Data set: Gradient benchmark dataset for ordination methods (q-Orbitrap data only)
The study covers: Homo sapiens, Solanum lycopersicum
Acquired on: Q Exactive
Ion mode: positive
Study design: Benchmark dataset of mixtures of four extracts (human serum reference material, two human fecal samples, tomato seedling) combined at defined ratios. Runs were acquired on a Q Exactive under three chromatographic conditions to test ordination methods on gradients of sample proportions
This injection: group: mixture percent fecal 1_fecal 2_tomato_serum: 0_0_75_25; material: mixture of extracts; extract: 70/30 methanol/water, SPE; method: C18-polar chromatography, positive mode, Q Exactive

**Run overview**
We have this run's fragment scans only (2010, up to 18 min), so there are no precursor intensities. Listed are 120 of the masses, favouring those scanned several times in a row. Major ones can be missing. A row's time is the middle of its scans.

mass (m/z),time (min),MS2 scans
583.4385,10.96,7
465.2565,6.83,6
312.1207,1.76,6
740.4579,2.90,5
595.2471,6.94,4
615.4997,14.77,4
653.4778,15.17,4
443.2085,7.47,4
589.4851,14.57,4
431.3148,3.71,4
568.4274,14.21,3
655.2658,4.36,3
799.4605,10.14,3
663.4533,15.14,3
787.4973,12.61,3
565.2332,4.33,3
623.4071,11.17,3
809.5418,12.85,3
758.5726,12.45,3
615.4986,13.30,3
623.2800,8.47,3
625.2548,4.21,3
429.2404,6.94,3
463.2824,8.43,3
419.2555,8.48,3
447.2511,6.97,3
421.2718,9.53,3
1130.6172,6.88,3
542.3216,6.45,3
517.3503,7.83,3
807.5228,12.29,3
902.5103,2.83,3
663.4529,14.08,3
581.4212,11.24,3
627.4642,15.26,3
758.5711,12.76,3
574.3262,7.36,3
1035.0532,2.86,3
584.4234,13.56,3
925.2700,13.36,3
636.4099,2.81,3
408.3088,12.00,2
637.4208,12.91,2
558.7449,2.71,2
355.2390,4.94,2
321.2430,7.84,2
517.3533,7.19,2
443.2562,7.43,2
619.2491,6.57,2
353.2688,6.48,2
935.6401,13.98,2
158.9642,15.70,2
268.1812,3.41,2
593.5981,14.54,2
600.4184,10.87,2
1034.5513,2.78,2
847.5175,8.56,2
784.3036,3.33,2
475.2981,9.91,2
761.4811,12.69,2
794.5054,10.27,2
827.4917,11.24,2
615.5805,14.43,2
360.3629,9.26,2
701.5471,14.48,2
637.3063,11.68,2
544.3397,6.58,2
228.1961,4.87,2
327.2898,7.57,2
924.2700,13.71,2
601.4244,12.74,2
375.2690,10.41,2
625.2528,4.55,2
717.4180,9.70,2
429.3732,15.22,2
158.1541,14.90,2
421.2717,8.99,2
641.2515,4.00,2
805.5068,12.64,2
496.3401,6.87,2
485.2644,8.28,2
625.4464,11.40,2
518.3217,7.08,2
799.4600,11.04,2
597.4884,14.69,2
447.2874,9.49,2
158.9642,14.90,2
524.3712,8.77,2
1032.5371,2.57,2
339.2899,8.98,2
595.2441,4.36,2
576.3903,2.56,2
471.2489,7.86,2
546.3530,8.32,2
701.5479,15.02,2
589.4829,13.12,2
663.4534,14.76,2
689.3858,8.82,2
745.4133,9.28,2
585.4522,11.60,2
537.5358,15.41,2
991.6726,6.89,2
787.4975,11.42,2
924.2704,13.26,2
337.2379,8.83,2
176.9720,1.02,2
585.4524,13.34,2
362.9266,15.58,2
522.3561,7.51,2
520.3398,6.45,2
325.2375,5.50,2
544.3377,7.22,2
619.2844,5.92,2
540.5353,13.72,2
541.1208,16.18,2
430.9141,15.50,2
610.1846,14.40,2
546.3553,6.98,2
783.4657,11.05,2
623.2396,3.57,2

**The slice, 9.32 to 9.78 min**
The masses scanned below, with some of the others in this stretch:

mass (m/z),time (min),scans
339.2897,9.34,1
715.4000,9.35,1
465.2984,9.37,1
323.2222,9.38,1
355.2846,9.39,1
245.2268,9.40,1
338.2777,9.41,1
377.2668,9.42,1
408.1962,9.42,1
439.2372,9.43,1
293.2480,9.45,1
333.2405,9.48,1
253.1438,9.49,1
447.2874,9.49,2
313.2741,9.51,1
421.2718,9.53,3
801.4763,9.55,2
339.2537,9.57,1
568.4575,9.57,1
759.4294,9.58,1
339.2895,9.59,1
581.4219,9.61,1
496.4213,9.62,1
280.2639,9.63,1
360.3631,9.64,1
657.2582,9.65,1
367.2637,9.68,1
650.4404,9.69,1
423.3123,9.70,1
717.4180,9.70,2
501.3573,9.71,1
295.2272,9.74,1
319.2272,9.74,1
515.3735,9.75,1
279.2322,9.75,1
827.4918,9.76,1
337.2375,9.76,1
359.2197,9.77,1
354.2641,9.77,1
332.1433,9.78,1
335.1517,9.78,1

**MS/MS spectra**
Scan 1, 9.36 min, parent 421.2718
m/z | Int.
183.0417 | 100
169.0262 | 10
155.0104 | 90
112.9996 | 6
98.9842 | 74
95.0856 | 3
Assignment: Tentative composition C21H42O6P+. (p = 0.58).
Fragment ions:
- 183.0417: C5H12O5P+
- 169.0262: C4H10O5P+
- 155.0104: C3H8O5P+
- 112.9996: CH6O4P+
- 98.9842: H4O4P+

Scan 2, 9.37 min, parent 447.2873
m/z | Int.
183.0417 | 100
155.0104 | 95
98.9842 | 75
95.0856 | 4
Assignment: Tentatively the lipid LPA 20:1 (C23H45O7P, [M+H-H2O]+). This ion alone may not settle the call. (p = 0.56).
Fragment ions:
- 183.0417: C5H12O5P+
- 155.0104: C3H8O5P+
- 98.9842: H4O4P+
- 95.0856: C7H11+

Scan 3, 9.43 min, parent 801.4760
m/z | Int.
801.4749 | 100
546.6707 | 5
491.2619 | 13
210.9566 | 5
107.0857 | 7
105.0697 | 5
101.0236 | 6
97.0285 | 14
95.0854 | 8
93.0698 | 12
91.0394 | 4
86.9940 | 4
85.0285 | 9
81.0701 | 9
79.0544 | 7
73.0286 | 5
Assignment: Tentative composition C43H70NaO12+. (p = 0.74).
Fragment ions:
- 801.4749: C43H70NaO12+ precursor
- 491.2619: C25H40NaO8+
- 107.0857: C8H11+
- 105.0697: C8H9+
- 101.0236: C4H5O3+
- 97.0285: C5H5O2+
- 95.0854: C7H11+
- 93.0698: C7H9+
- 91.0394: C3H7O3+
- 85.0285: C4H5O2+
- 81.0701: C6H9+
- 79.0544: C6H7+
- 73.0286: C3H5O2+

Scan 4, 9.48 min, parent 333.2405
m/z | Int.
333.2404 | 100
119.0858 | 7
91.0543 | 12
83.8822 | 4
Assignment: Tentatively the lipid FA 18:2;O methyl ester (C19H34O3, [M+Na]+). (p = 0.53).
Fragment ions:
- 333.2404: C19H34NaO3+ precursor
- 119.0858: C9H11+
- 91.0543: C7H7+

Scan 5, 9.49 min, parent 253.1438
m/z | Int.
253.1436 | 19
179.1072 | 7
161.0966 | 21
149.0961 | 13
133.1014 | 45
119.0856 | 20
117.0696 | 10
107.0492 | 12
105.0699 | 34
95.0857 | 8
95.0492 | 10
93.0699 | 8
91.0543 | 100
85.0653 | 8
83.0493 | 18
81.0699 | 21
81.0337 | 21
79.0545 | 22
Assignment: The ion is C14H21O4+. (p = 1.00).
Fragment ions:
- 253.1436: C14H21O4+ precursor
- 179.1072: C11H15O2+ (C3H6O2 lost)
- 161.0966: C11H13O+ (C3H8O3 lost)
- 149.0961: C10H13O+
- 133.1014: C10H13+
- 119.0856: C9H11+
- 117.0696: C9H9+
- 107.0492: C7H7O+
- 105.0699: C8H9+
- 95.0857: C7H11+
- 95.0492: C6H7O+
- 93.0699: C7H9+
- 91.0543: C7H7+
- 85.0653: C5H9O+
- 83.0493: C5H7O+
- 81.0699: C6H9+
- 81.0337: C5H5O+
- 79.0545: C6H7+

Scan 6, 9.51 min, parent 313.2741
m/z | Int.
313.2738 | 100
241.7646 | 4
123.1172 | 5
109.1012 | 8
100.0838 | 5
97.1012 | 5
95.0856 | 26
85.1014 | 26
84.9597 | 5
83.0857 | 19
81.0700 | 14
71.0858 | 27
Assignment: Likely the lipid MG 16:0 (C19H38O4, [M+H-H2O]+). (p = 0.87).
Fragment ions:
- 313.2738: C19H37O3+ precursor
- 123.1172: C9H15+
- 109.1012: C8H13+
- 97.1012: C7H13+
- 95.0856: C7H11+
- 85.1014: C6H13+
- 83.0857: C6H11+
- 81.0700: C6H9+
- 71.0858: C5H11+

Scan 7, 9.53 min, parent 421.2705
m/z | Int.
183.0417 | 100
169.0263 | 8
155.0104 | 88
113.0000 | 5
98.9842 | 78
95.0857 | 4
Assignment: Tentative composition C21H42O6P+. (p = 0.58).
Fragment ions:
- 183.0417: C5H12O5P+
- 169.0263: C4H10O5P+
- 155.0104: C3H8O5P+
- 113.0000: CH6O4P+
- 98.9842: H4O4P+

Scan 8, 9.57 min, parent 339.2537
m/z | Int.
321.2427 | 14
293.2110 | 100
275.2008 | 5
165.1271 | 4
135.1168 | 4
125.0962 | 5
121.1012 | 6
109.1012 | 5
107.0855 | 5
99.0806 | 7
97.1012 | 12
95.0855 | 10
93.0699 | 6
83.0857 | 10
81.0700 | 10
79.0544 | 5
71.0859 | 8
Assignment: C20H35O4+; most likely C20H34O4 as [M+H]+. No structure assigned. (p = 0.85).
Fragment ions:
- 321.2427: C20H33O3+ (H2O lost)
- 293.2110: C18H29O3+ (C2H6O lost)
- 275.2008: C18H27O2+
- 125.0962: C8H13O+
- 109.1012: C8H13+
- 107.0855: C8H11+
- 99.0806: C6H11O+
- 97.1012: C7H13+
- 95.0855: C7H11+
- 93.0699: C7H9+
- 83.0857: C6H11+
- 81.0700: C6H9+
- 79.0544: C6H7+
- 71.0859: C5H11+

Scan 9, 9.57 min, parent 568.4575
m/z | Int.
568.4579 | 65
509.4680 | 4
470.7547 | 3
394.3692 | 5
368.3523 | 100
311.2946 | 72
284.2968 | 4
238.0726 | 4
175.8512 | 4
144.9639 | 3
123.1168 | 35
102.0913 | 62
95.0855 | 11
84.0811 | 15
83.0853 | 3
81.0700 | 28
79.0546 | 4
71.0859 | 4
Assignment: C33H62NO6+; most likely C33H61NO6 as [M+H]+. No structure assigned. (p = 0.96). Class: Fatty Acyls.
Fragment ions:
- 568.4579: C33H62NO6+ precursor
- 394.3692: C25H48NO2+
- 368.3523: C23H46NO2+
- 311.2946: C20H39O2+
- 123.1168: C9H15+
- 102.0913: C5H12NO+
- 95.0855: C7H11+
- 84.0811: C5H10N+
- 81.0700: C6H9+
Ranked candidates for C33H61NO6 [M+H]+:
- CCCCCCCCCCCCCCCCCC(=O)OCCN1C(C)(C)CC(OC(=O)CCC(=O)O)CC1(C)C (in silico), p=22%
- something else, p=78%

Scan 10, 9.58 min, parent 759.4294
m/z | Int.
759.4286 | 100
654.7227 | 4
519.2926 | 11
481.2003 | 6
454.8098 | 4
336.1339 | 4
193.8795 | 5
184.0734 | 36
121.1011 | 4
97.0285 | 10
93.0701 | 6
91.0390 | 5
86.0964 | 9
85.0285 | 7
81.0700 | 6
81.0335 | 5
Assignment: Small ions: 97.0285 C5H5O2+, 93.0701 C7H9+, 91.0390 C3H7O3+, 86.0964 C5H12N+, 85.0285 C4H5O2+, 81.0700 C6H9+, 81.0335 C5H5O+. Formula: undetermined. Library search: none.

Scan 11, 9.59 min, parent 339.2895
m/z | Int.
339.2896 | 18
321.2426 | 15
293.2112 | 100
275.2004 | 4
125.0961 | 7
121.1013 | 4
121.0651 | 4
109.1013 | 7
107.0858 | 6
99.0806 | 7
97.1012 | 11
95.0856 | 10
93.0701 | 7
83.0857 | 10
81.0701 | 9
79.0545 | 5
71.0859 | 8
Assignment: The ion is C21H39O3+. Much of the strong signal is not assigned to this ion.

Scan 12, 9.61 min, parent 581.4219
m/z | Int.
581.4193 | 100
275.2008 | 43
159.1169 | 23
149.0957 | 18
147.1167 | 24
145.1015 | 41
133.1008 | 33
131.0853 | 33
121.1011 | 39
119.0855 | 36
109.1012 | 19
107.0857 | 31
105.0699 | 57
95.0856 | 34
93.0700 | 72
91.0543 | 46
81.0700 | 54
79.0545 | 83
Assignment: Precursor ion composition C37H57O5+; no structure assigned.
Fragment ions:
- 581.4193: C37H57O5+ precursor
- 275.2008: C18H27O2+
- 159.1169: C12H15+
- 149.0957: C10H13O+
- 147.1167: C11H15+
- 145.1015: C11H13+
- 133.1008: C10H13+
- 131.0853: C10H11+
- 119.0855: C9H11+
- 109.1012: C8H13+
- 107.0857: C8H11+
- 105.0699: C8H9+
- 95.0856: C7H11+
- 93.0700: C7H9+
- 91.0543: C7H7+
- 81.0700: C6H9+
- 79.0545: C6H7+

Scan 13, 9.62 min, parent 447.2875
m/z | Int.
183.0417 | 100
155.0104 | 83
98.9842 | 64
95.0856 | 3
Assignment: Ranked ion formulas (unconfirmed): C23H44O6P+, score 0.70; C28H40NaO3+, score 0.08. The first would be C23H43O6P as [M+H]+. Under C23H44O6P+: assigned ions: 183.0417 C5H12O5P+, 155.0104 C3H8O5P+, 98.9842 H4O4P+. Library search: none.

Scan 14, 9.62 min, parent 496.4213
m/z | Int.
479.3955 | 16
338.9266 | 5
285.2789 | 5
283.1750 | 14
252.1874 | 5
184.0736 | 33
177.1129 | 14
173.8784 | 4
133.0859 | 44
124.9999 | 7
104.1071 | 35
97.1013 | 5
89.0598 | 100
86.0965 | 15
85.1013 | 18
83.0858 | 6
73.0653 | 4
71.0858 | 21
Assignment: Losses from the precursor: NH3 to 479.3955. Small ions: 133.0859 C6H13O3+, 104.1071 C5H14NO+, 89.0598 C4H9O2+, 86.0965 C5H12N+, 85.1013 C6H13+, 83.0858 C6H11+, 71.0858 C5H11+. Commonly read as 133.0859 (polyethylene glycol unit), 104.1071 (choline), 89.0598 (polyethylene glycol unit), though other structures fit. Formula: undetermined. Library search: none.

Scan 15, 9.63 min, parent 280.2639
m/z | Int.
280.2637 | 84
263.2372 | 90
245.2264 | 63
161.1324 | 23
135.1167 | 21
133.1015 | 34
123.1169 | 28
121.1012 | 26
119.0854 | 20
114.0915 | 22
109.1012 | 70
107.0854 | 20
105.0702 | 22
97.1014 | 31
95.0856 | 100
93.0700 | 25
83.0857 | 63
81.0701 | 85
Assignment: The ion is C18H34NO+. (p = 0.99). Class: Fatty Acyls.
Fragment ions:
- 280.2637: C18H34NO+ precursor
- 263.2372: C18H31O+ (NH3 lost)
- 245.2264: C18H29+ (H2O + NH3 lost)
- 135.1167: C10H15+
- 133.1015: C10H13+
- 123.1169: C9H15+
- 119.0854: C9H11+
- 114.0915: C6H12NO+
- 109.1012: C8H13+
- 107.0854: C8H11+
- 105.0702: C8H9+
- 97.1014: C7H13+
- 95.0856: C7H11+
- 93.0700: C7H9+
- 83.0857: C6H11+
- 81.0701: C6H9+

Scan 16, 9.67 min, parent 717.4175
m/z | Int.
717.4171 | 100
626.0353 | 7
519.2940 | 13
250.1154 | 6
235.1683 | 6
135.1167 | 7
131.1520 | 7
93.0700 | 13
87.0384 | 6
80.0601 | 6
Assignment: Tentative composition C38H62NaO11+. A better scan would help confirm this. (p = 0.71).
Fragment ions:
- 717.4171: C38H62NaO11+ precursor
- 135.1167: C10H15+
- 93.0700: C7H9+

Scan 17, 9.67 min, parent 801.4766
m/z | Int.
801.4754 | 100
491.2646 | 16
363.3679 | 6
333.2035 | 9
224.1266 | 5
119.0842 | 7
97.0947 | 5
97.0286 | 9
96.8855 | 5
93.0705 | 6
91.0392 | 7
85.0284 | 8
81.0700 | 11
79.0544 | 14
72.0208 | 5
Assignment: Tentative composition C43H70NaO12+. A better scan would help confirm this. (p = 0.72).
Fragment ions:
- 801.4754: C43H70NaO12+ precursor
- 491.2646: C27H39O8+
- 333.2035: C18H30NaO4+
- 97.0286: C5H5O2+
- 93.0705: C7H9+
- 91.0392: C3H7O3+
- 85.0284: C4H5O2+
- 81.0700: C6H9+
- 79.0544: C6H7+

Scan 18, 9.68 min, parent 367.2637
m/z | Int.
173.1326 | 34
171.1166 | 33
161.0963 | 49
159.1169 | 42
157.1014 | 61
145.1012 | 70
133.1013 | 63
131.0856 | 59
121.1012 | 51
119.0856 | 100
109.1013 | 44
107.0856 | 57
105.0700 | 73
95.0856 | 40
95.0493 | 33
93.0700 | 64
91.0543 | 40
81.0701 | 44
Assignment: The ion is C25H35O2+. (p = 0.99). Class: Prenol lipids.
Fragment ions:
- 173.1326: C13H17+
- 171.1166: C13H15+
- 161.0963: C11H13O+
- 159.1169: C12H15+
- 157.1014: C12H13+
- 145.1012: C11H13+
- 133.1013: C10H13+
- 131.0856: C10H11+
- 119.0856: C9H11+
- 109.1013: C8H13+
- 107.0856: C8H11+
- 105.0700: C8H9+
- 95.0856: C7H11+
- 95.0493: C6H7O+
- 93.0700: C7H9+
- 91.0543: C7H7+
- 81.0701: C6H9+
Ranked candidates:
- CC(C=O)=CC=CC=C(C)C=CC=C(C)C=CC1C(C)=CC(O)CC1(C)C as [M+H]+, p=19%
- CC(C=O)=CC=CC=C(C)C=CC=C(C)C=CC1(O)C(C)(C)CCCC1(C)O as [M+H-H2O]+, p=8%
- something else, p=73%

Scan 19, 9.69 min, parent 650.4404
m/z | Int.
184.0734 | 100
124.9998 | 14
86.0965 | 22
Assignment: Lipid PC 25:1;O (C33H65NO9P, [M]+); chains and positions are not fixed. (p = 0.98).
Fragment ions:
- 184.0734: C5H15NO4P+
- 124.9998: C2H6O4P+
- 86.0965: C5H12N+

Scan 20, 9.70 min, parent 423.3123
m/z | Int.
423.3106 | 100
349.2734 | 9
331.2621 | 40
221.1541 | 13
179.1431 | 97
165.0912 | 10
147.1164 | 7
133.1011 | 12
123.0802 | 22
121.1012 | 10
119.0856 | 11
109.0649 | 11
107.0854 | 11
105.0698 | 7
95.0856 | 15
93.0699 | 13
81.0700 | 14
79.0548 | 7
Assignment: C25H43O5+; most likely C25H42O5 as [M+H]+. No structure assigned. (p = 0.81).
Fragment ions:
- 423.3106: C25H43O5+ precursor
- 349.2734: C22H37O3+ (C3H6O2 lost)
- 221.1541: C14H21O2+
- 179.1431: C12H19O+
- 165.0912: C10H13O2+
- 147.1164: C11H15+
- 133.1011: C10H13+
- 123.0802: C8H11O+
- 119.0856: C9H11+
- 109.0649: C7H9O+
- 107.0854: C8H11+
- 105.0698: C8H9+
- 95.0856: C7H11+
- 93.0699: C7H9+
- 81.0700: C6H9+
- 79.0548: C6H7+
Ranked candidates for C25H42O5 [M+H]+:
- CCCCCc1oc(C=CCCCCCCCCC(=O)OCC(O)CO)c(C)c1C (in silico), p=16%
- something else, p=84%

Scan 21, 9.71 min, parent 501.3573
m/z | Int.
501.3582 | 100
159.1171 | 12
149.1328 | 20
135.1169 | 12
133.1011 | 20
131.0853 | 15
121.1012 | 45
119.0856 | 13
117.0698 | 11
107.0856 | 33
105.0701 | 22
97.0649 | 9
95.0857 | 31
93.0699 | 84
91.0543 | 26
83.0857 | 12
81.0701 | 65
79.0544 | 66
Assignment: Tentative composition C31H49O5+.
Fragment ions:
- 501.3582: C31H49O5+ precursor
- 159.1171: C12H15+
- 149.1328: C11H17+
- 135.1169: C10H15+
- 133.1011: C10H13+
- 131.0853: C10H11+
- 119.0856: C9H11+
- 117.0698: C9H9+
- 107.0856: C8H11+
- 105.0701: C8H9+
- 97.0649: C6H9O+
- 95.0857: C7H11+
- 93.0699: C7H9+
- 91.0543: C7H7+
- 83.0857: C6H11+
- 81.0701: C6H9+
- 79.0544: C6H7+

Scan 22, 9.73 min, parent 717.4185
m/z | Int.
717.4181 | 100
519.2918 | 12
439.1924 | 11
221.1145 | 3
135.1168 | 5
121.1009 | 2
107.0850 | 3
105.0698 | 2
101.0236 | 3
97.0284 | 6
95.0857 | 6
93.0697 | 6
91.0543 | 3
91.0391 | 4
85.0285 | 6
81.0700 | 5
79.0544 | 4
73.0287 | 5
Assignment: C38H62NaO11+; most likely C38H62O11 as [M+Na]+. No structure assigned. (p = 0.73).
Fragment ions:
- 717.4181: C38H62NaO11+ precursor
- 519.2918: C27H44NaO8+
- 221.1145: C11H18NaO3+
- 135.1168: C10H15+
- 107.0850: C8H11+
- 105.0698: C8H9+
- 101.0236: C4H5O3+
- 97.0284: C5H5O2+
- 95.0857: C7H11+
- 93.0697: C7H9+
- 91.0543: C7H7+
- 91.0391: C3H7O3+
- 85.0285: C4H5O2+
- 81.0700: C6H9+
- 79.0544: C6H7+
- 73.0287: C3H5O2+

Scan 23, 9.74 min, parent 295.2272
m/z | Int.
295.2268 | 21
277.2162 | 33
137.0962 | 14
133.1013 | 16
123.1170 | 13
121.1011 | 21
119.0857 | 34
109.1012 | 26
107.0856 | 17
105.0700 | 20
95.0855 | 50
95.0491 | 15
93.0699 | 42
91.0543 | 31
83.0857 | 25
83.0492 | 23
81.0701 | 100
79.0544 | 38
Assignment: The ion is C18H31O3+. (p = 1.00).
Fragment ions:
- 295.2268: C18H31O3+ precursor
- 277.2162: C18H29O2+ (H2O lost)
- 137.0962: C9H13O+
- 133.1013: C10H13+
- 123.1170: C9H15+
- 119.0857: C9H11+
- 109.1012: C8H13+
- 107.0856: C8H11+
- 105.0700: C8H9+
- 95.0855: C7H11+
- 95.0491: C6H7O+
- 93.0699: C7H9+
- 91.0543: C7H7+
- 83.0857: C6H11+
- 83.0492: C5H7O+
- 81.0701: C6H9+
- 79.0544: C6H7+

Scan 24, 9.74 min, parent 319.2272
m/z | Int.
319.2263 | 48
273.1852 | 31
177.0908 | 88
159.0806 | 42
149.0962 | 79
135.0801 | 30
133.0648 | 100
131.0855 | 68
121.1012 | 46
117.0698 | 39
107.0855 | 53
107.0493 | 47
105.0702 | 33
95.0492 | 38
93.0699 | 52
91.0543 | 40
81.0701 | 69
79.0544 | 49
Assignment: The ion is C20H31O3+. (p = 1.00).
Fragment ions:
- 319.2263: C20H31O3+ precursor
- 273.1852: C18H25O2+ (C2H6O lost)
- 177.0908: C11H13O2+
- 159.0806: C11H11O+
- 149.0962: C10H13O+
- 135.0801: C9H11O+
- 133.0648: C9H9O+
- 131.0855: C10H11+
- 117.0698: C9H9+
- 107.0855: C8H11+
- 107.0493: C7H7O+
- 105.0702: C8H9+
- 95.0492: C6H7O+
- 93.0699: C7H9+
- 91.0543: C7H7+
- 81.0701: C6H9+
- 79.0544: C6H7+

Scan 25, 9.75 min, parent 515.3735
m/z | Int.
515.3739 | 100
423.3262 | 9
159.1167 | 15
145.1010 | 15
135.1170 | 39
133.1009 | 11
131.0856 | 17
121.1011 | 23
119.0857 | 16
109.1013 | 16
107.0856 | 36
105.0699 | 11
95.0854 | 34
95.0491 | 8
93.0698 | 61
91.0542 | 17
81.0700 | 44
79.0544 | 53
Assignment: The ion is C32H51O5+. (p = 0.99).
Fragment ions:
- 515.3739: C32H51O5+ precursor
- 423.3262: C29H43O2+ (C3H8O3 lost)
- 159.1167: C12H15+
- 145.1010: C11H13+
- 135.1170: C10H15+
- 133.1009: C10H13+
- 131.0856: C10H11+
- 119.0857: C9H11+
- 109.1013: C8H13+
- 107.0856: C8H11+
- 105.0699: C8H9+
- 95.0854: C7H11+
- 95.0491: C6H7O+
- 93.0698: C7H9+
- 91.0542: C7H7+
- 81.0700: C6H9+
- 79.0544: C6H7+

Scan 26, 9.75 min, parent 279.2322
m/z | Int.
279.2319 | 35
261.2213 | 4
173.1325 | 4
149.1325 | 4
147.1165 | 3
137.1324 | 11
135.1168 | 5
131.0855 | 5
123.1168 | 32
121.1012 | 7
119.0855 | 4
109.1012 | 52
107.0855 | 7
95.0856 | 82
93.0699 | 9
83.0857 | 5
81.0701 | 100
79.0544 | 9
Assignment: Lipid FA 18:3 (C18H30O2, [M+H]+), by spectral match. Double-bond position and branching are not determined. Belongs to fatty acid.
Fragment ions:
- 279.2319: C18H31O2+ precursor
- 261.2213: C18H29O+ (H2O lost)
- 149.1325: C11H17+
- 147.1165: C11H15+
- 137.1324: C10H17+
- 135.1168: C10H15+
- 131.0855: C10H11+
- 123.1168: C9H15+
- 119.0855: C9H11+
- 109.1012: C8H13+
- 107.0855: C8H11+
- 95.0856: C7H11+
- 93.0699: C7H9+
- 83.0857: C6H11+
- 81.0701: C6H9+
- 79.0544: C6H7+

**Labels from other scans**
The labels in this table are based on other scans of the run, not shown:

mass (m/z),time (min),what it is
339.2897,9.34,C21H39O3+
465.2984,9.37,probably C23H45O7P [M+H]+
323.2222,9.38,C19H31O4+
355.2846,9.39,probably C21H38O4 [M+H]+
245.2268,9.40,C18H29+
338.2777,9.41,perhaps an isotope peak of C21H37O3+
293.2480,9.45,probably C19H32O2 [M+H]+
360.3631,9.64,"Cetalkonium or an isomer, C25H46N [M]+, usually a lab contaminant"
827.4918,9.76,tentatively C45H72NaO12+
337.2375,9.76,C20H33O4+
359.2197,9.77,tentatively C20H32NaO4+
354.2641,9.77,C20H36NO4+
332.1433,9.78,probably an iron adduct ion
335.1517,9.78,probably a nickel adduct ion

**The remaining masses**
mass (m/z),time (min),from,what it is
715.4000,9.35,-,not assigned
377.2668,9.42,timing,probably [M+Na]+ of the molecule that gives 355.2846 (C21H38O4)
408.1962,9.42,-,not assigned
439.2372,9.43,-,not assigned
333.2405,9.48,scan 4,"tentatively FA 18:2;O methyl ester, C19H34O3 [M+Na]+"
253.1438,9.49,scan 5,C14H21O4+
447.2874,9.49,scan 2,"tentatively LPA 20:1, C23H45O7P [M+H-H2O]+"
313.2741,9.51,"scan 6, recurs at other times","likely MG 16:0, C19H38O4 [M+H-H2O]+ (perhaps background, or a peak's tail)"
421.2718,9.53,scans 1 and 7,tentatively C21H42O6P+
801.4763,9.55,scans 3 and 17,tentatively C43H70NaO12+
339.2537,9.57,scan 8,probably C20H34O4 [M+H]+
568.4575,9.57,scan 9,probably C33H61NO6 [M+H]+
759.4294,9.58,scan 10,not assigned
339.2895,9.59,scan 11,probably C21H39O3+ (the spectrum may be mixed)
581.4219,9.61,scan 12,C37H57O5+
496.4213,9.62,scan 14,not assigned
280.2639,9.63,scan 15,C18H34NO+
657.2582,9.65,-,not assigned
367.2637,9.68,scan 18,C25H35O2+
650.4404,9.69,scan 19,"PC 25:1;O, C33H65NO9P [M]+"
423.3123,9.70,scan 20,probably C25H42O5 [M+H]+
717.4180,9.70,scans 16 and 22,probably C38H62O11 [M+Na]+
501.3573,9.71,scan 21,tentatively C31H49O5+
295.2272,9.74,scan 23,C18H31O3+
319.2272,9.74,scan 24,C20H31O3+
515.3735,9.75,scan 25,C32H51O5+
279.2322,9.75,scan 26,"putatively FA 18:3, C18H30O2 [M+H]+"

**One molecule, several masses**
- At 9.39 min, 2 masses probably come from one molecule, C21H38O4: 355.2846 [M+H]+ and 377.2668 [M+Na]+.